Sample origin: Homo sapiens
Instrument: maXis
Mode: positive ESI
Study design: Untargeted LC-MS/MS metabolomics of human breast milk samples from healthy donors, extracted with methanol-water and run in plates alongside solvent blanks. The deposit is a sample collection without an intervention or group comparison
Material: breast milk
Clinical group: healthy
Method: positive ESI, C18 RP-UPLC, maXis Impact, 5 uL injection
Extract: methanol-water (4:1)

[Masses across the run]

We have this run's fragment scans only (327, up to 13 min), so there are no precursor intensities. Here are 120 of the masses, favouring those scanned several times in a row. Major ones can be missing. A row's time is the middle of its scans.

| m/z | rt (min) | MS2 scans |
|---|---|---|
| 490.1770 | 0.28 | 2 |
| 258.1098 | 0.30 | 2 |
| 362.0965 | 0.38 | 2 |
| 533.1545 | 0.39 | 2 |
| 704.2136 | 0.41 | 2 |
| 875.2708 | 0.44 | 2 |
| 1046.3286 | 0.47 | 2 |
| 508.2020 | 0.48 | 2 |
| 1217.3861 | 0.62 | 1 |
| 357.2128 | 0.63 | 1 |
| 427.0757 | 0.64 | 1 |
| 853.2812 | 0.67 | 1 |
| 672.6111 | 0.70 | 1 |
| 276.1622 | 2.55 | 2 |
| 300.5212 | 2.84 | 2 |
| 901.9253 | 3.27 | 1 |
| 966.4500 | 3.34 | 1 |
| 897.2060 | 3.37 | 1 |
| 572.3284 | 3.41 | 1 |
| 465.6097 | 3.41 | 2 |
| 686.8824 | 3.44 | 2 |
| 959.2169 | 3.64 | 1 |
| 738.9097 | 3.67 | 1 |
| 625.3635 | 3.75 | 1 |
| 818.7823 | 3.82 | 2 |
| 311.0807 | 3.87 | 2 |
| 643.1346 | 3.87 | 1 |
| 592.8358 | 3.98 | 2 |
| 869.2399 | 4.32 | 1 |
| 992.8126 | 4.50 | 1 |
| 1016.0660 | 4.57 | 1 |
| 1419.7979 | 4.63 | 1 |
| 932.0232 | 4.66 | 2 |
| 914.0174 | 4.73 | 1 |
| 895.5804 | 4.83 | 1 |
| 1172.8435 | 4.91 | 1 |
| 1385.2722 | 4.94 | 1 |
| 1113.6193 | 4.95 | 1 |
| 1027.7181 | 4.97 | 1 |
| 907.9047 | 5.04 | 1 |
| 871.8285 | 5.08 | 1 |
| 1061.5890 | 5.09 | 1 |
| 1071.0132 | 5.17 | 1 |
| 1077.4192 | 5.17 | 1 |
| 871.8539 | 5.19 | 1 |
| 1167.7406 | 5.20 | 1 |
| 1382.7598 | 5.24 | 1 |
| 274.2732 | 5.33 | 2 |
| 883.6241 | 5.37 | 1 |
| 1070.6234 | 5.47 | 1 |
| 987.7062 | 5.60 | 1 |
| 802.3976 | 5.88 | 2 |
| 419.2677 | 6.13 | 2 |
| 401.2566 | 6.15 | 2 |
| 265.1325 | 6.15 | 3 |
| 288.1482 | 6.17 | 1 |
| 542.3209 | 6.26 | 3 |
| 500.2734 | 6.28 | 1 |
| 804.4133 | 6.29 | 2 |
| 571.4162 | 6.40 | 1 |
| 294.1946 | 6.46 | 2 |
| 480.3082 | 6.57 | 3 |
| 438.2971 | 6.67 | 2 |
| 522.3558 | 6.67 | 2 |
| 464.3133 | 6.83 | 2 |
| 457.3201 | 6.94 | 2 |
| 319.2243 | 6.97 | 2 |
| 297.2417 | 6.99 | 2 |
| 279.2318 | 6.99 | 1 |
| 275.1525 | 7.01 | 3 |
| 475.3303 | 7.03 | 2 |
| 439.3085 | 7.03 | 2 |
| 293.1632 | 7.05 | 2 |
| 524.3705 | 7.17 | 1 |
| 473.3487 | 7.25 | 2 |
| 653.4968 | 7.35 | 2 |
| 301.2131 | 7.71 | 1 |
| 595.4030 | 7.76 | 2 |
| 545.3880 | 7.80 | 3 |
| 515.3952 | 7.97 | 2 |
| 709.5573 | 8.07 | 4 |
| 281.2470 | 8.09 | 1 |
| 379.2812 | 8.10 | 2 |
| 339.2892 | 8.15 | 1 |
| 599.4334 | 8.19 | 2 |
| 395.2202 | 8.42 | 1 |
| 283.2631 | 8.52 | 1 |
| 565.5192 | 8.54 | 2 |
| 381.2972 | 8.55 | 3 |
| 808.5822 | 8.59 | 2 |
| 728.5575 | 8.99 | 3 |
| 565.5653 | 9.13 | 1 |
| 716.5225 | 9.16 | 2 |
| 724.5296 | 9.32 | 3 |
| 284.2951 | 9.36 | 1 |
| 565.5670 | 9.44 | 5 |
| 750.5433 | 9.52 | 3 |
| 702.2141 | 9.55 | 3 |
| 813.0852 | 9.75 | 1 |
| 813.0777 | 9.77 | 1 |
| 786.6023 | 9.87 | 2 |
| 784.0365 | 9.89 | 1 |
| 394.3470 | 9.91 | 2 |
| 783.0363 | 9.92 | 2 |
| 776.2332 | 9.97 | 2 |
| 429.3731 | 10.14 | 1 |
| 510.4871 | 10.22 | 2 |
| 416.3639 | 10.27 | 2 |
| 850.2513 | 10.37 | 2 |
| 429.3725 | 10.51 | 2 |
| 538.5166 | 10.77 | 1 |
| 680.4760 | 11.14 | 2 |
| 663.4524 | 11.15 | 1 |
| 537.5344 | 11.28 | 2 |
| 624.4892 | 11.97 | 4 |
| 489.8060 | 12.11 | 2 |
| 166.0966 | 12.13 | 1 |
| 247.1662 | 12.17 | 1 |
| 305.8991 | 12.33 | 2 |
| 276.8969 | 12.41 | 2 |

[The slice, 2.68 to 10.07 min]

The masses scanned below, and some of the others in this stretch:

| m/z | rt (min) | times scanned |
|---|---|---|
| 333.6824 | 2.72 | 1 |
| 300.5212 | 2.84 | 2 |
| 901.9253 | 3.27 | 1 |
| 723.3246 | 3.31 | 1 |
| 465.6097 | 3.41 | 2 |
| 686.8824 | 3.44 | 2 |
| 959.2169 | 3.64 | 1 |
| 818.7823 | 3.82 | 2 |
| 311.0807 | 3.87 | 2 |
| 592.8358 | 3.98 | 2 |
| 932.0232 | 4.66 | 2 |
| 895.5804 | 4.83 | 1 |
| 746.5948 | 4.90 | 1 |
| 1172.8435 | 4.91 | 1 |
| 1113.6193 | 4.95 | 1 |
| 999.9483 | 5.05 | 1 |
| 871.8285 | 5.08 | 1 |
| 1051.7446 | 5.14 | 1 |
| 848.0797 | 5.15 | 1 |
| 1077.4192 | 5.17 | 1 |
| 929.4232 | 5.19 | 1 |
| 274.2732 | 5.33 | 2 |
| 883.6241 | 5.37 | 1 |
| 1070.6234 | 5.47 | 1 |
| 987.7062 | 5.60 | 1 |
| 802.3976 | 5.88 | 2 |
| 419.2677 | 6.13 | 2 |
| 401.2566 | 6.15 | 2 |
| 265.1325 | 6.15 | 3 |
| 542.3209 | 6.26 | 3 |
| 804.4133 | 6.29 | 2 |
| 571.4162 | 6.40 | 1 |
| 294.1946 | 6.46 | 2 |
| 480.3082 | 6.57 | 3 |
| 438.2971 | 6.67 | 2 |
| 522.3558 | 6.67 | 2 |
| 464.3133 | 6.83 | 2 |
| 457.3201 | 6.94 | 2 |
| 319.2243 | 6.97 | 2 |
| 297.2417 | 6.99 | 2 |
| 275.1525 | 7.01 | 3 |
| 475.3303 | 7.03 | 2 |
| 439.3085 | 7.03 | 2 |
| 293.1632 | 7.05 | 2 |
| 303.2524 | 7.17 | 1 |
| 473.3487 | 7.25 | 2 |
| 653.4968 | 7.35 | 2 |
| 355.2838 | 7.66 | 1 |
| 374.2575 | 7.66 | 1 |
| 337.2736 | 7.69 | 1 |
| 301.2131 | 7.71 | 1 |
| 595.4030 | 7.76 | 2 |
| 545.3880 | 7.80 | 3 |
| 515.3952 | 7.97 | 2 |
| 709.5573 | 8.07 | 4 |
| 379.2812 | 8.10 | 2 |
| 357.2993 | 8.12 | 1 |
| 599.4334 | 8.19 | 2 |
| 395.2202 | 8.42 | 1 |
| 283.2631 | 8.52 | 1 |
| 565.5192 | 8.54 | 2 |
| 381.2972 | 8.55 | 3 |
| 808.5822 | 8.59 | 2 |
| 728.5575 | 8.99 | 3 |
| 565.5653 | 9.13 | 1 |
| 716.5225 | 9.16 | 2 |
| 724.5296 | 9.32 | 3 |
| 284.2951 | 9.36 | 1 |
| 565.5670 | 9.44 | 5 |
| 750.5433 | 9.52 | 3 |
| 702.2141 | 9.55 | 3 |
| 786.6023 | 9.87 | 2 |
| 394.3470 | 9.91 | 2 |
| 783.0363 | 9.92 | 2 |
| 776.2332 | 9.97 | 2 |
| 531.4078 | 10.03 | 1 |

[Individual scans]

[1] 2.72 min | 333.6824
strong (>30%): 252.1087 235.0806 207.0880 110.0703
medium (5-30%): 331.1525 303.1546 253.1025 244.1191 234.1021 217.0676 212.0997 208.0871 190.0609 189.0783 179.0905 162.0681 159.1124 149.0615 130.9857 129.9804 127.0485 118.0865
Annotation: Low-mass fragments fit 118.0865 C5H12NO2+.

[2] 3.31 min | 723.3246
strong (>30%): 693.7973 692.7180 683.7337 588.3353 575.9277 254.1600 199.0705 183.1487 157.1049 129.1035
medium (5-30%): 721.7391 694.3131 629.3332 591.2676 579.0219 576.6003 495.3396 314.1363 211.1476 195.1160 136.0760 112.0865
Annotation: Low-mass fragments fit 136.0760 C8H10NO+, 112.0865 C5H10N3+. Often a marker: 136.0760 (tyrosine immonium); isomers are possible.

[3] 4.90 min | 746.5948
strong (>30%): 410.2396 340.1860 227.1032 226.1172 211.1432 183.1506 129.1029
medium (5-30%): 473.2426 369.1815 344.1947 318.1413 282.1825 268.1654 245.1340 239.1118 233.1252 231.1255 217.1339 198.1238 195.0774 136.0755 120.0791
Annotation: Low-mass fragments fit 129.1029 C6H13N2O+.

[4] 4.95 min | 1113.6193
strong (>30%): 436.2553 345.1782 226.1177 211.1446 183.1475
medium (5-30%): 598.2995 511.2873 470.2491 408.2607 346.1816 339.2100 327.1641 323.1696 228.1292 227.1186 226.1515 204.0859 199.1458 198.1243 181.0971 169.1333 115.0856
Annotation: Unassigned.

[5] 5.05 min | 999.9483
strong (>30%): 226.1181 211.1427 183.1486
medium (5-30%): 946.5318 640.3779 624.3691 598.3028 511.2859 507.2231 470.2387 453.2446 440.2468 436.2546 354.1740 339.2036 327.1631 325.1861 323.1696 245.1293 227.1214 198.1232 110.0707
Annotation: Low-mass fragments fit 110.0707 C5H8N3+. Often a marker: 110.0707 (histidine immonium); isomers are possible.

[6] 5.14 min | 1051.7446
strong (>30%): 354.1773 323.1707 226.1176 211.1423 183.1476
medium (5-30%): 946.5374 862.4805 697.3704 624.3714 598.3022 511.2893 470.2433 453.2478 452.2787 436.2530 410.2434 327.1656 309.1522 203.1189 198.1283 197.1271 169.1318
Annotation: Not annotated.

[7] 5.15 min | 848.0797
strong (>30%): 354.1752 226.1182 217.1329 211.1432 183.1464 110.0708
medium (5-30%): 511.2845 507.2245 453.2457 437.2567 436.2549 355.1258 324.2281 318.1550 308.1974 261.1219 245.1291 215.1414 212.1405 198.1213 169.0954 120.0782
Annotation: Low-mass fragments fit 110.0708 C5H8N3+. Often a marker: 110.0708 (histidine immonium); isomers are possible.

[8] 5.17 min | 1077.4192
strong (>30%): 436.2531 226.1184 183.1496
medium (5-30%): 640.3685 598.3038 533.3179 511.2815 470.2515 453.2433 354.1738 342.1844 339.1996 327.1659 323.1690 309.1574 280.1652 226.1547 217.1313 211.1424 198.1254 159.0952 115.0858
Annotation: Low-mass fragments fit 115.0858 C5H11N2O+.

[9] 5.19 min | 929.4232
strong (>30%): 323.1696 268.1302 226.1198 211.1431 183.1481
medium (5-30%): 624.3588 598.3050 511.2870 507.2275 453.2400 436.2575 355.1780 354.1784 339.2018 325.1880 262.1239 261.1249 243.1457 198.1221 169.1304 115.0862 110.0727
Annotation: Low-mass fragments fit 115.0862 C5H11N2O+.

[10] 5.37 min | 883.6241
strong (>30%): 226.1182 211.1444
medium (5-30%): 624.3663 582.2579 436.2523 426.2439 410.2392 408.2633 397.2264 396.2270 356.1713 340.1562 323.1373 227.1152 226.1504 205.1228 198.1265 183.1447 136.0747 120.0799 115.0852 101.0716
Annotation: Low-mass fragments fit 120.0799 C8H10N+, 101.0716 C4H9N2O+.

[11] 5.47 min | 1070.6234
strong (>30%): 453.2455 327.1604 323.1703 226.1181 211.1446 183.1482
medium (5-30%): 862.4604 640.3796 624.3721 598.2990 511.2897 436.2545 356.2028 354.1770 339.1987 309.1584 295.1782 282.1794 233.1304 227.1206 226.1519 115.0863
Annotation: Low-mass fragments fit 115.0863 C5H11N2O+.

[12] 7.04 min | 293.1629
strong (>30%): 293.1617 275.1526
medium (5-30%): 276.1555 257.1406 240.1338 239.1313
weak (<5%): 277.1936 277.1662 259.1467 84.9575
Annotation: Losses from the precursor: H2O to 275.1526, 2 H2O to 257.1406.

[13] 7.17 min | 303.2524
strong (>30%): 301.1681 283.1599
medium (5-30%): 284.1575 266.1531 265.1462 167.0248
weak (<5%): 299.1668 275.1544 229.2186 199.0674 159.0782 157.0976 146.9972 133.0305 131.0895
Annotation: Composition C17H35O4+; not identified further. This scan alone may not settle the call. Some main peaks are unassigned, so the spectrum may be mixed.

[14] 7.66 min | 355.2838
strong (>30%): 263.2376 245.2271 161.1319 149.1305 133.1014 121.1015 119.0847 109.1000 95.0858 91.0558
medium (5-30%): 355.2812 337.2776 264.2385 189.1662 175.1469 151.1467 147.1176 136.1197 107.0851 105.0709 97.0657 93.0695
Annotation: C21H39O4+; most likely C21H38O4 as [M+H]+. No structure assigned. Estimated probability 0.91.

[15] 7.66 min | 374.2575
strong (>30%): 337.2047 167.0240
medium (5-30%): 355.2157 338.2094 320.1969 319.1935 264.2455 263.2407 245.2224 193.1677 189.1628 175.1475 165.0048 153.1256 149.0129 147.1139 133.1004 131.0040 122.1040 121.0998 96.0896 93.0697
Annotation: Low-mass fragments fit 133.1004 C10H13+, 93.0697 C7H9+.

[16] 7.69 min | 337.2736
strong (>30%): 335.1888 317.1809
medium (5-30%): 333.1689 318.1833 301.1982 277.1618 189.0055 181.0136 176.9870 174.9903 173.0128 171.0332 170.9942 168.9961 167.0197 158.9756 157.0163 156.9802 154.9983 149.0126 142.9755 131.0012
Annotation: Tentative composition C21H37O3+. Some main peaks are unassigned, so the spectrum may be mixed.

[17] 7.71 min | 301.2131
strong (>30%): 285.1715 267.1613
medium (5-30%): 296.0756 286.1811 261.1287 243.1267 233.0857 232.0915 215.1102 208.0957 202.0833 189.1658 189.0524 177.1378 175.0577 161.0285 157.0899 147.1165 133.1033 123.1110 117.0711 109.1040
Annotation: Tentative composition C18H30NaO2+. This scan alone may not settle the call. Some main peaks are unassigned, so the spectrum may be mixed.

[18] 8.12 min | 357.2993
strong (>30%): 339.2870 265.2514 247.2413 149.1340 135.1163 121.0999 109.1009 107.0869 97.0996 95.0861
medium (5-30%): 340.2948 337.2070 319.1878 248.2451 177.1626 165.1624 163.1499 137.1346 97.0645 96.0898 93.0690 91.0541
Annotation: Composition C21H41O4+; not identified further. This scan alone may not settle the call.

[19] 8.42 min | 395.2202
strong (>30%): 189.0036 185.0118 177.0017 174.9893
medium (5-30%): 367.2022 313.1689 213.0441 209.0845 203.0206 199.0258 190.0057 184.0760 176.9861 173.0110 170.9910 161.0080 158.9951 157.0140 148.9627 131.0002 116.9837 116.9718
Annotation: No annotation.

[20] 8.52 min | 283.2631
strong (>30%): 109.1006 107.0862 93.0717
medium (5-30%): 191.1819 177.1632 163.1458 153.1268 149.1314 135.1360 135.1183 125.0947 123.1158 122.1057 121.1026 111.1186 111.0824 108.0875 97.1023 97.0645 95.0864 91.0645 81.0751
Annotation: Composition C18H35O2+; not identified further. This scan alone may not settle the call.

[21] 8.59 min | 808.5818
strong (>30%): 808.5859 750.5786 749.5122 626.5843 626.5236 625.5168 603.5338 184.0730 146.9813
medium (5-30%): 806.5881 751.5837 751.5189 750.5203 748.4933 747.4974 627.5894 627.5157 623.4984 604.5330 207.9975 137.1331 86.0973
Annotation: Fragments: 750.5786 C44H81NO6P+, 749.5122 C43H74O8P+, 626.5236 C37H73NO4P+, 623.4984 C34H72O7P+, 603.5338 C39H71O4+, 184.0730 C5H15NO4P+. Tentative composition C46H83NO8P+. Estimated probability 0.74.

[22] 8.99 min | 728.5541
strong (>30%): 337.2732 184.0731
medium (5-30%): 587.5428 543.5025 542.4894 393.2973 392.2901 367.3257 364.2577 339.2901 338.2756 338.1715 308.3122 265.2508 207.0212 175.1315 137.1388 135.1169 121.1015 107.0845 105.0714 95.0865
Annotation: Composition C41H79NO7P+; not identified further. This scan alone may not settle the call. Estimated probability 0.92.

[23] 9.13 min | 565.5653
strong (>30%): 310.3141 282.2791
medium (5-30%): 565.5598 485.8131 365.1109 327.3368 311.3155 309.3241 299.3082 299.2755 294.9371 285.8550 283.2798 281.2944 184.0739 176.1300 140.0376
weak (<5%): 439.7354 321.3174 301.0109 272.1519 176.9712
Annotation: [M+H]+ of C36H72N2O2; probably N-[2-(hexadecanoylamino)ethyl]octadecanamide, CCCCCCCCCCCCCCCCCC(=O)NCCNC(=O)CCCCCCCCCCCCCCC or a near isomer. This scan alone may not settle the call. Estimated probability 0.74.

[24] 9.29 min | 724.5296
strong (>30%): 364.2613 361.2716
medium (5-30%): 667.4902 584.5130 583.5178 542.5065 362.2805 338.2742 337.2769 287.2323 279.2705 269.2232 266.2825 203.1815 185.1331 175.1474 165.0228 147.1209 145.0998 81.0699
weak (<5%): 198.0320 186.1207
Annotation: Fragments: 364.2613 C18H39NO4P+, 362.2805 C19H41NO3P+. Composition C41H75NO7P+; not identified further.

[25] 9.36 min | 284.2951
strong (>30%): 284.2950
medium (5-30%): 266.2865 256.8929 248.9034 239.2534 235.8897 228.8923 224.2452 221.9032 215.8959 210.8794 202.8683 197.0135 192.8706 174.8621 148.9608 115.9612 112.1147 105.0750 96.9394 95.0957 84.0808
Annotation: Tentative composition C18H38NO+.

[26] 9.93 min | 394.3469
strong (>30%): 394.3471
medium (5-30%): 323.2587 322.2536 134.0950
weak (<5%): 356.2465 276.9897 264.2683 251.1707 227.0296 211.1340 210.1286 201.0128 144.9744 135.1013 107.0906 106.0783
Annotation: Composition C28H44N+; not identified further. This scan alone may not settle the call.

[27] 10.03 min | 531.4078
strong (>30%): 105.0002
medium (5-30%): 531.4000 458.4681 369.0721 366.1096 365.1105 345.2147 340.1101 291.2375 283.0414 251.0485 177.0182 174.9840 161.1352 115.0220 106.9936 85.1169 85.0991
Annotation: C30H59O5S+; most likely C30H58O5S as [M+H]+. No structure assigned. This scan alone may not settle the call. Estimated probability 0.77.
Structure candidates for C30H58O5S [M+H]+, most likely first: Didodecyl 3,3'-sulphinylbispropionate, CCCCCCCCCCCCOC(=O)CC[S+]([O-])CCC(=O)OCCCCCCCCCCCC 23% | CCCCCCCCCCCCOC(=O)CCSCC(O)C(=O)OCCCCCCCCCCCC 4% | not listed 73%

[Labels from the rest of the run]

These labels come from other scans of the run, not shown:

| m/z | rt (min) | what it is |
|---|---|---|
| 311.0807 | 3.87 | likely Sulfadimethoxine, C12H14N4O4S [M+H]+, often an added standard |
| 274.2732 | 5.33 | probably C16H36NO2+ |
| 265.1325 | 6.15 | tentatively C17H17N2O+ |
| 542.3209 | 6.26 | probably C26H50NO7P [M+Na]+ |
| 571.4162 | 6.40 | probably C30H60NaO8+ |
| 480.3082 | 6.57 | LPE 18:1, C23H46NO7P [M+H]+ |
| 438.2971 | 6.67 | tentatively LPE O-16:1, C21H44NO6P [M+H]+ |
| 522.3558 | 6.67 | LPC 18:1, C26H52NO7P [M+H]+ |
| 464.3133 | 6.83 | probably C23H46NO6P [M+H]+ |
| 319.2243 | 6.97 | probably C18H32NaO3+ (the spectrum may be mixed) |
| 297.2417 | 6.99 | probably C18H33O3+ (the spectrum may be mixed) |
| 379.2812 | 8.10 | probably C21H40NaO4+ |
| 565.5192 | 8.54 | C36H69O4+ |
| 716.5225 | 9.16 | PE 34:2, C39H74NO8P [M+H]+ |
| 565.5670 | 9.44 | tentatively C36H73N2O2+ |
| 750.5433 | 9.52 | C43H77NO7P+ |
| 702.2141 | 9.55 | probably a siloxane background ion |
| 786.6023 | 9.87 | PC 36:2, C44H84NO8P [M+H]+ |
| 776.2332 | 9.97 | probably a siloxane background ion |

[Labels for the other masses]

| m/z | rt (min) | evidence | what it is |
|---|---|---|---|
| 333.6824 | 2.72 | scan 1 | no label |
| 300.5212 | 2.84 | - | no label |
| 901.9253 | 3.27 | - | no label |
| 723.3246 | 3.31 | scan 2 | no label |
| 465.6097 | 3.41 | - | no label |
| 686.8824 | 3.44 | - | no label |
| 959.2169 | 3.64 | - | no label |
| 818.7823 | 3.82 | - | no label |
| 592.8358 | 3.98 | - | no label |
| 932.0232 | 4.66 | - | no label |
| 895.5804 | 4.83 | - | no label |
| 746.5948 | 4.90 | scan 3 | no label |
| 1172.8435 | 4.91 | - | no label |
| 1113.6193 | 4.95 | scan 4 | no label |
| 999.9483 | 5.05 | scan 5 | no label |
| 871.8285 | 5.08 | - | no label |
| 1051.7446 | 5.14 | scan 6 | no label |
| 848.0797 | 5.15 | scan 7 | no label |
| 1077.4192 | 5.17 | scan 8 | no label |
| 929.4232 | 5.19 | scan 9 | no label |
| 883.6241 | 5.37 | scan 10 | no label |
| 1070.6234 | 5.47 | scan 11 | no label |
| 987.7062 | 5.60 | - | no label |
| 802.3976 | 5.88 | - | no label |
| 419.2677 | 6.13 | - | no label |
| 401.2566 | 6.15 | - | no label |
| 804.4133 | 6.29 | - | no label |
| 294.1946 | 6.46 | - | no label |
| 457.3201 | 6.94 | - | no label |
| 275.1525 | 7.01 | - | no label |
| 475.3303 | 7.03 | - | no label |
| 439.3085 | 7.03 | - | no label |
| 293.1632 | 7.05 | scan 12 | no label |
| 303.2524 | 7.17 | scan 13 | probably C17H35O4+ (the spectrum may be mixed) |
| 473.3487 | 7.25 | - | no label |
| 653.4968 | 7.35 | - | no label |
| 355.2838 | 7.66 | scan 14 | probably C21H38O4 [M+H]+ |
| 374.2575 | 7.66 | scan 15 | no label |
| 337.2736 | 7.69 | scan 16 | tentatively C21H37O3+ (the spectrum may be mixed) |
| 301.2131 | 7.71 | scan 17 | tentatively C18H30NaO2+ (the spectrum may be mixed) |
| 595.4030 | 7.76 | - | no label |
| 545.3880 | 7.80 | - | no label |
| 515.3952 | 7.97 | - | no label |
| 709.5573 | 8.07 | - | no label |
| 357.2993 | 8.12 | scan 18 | probably C21H41O4+ |
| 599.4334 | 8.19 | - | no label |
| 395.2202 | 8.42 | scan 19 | no label |
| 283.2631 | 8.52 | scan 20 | probably C18H35O2+ |
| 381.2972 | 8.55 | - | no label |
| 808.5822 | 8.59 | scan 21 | tentatively C46H83NO8P+ |
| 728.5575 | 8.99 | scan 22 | probably C41H79NO7P+ |
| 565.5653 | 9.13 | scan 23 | likely N-[2-(hexadecanoylamino)ethyl]octadecanamide or an isomer, C36H72N2O2 [M+H]+, usually a lab contaminant |
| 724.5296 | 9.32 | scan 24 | probably C41H75NO7P+ |
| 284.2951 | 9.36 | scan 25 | tentatively C18H38NO+ |
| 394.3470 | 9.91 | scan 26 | probably C28H44N+ |
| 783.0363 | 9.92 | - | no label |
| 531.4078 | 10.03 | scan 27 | probably C30H58O5S [M+H]+ |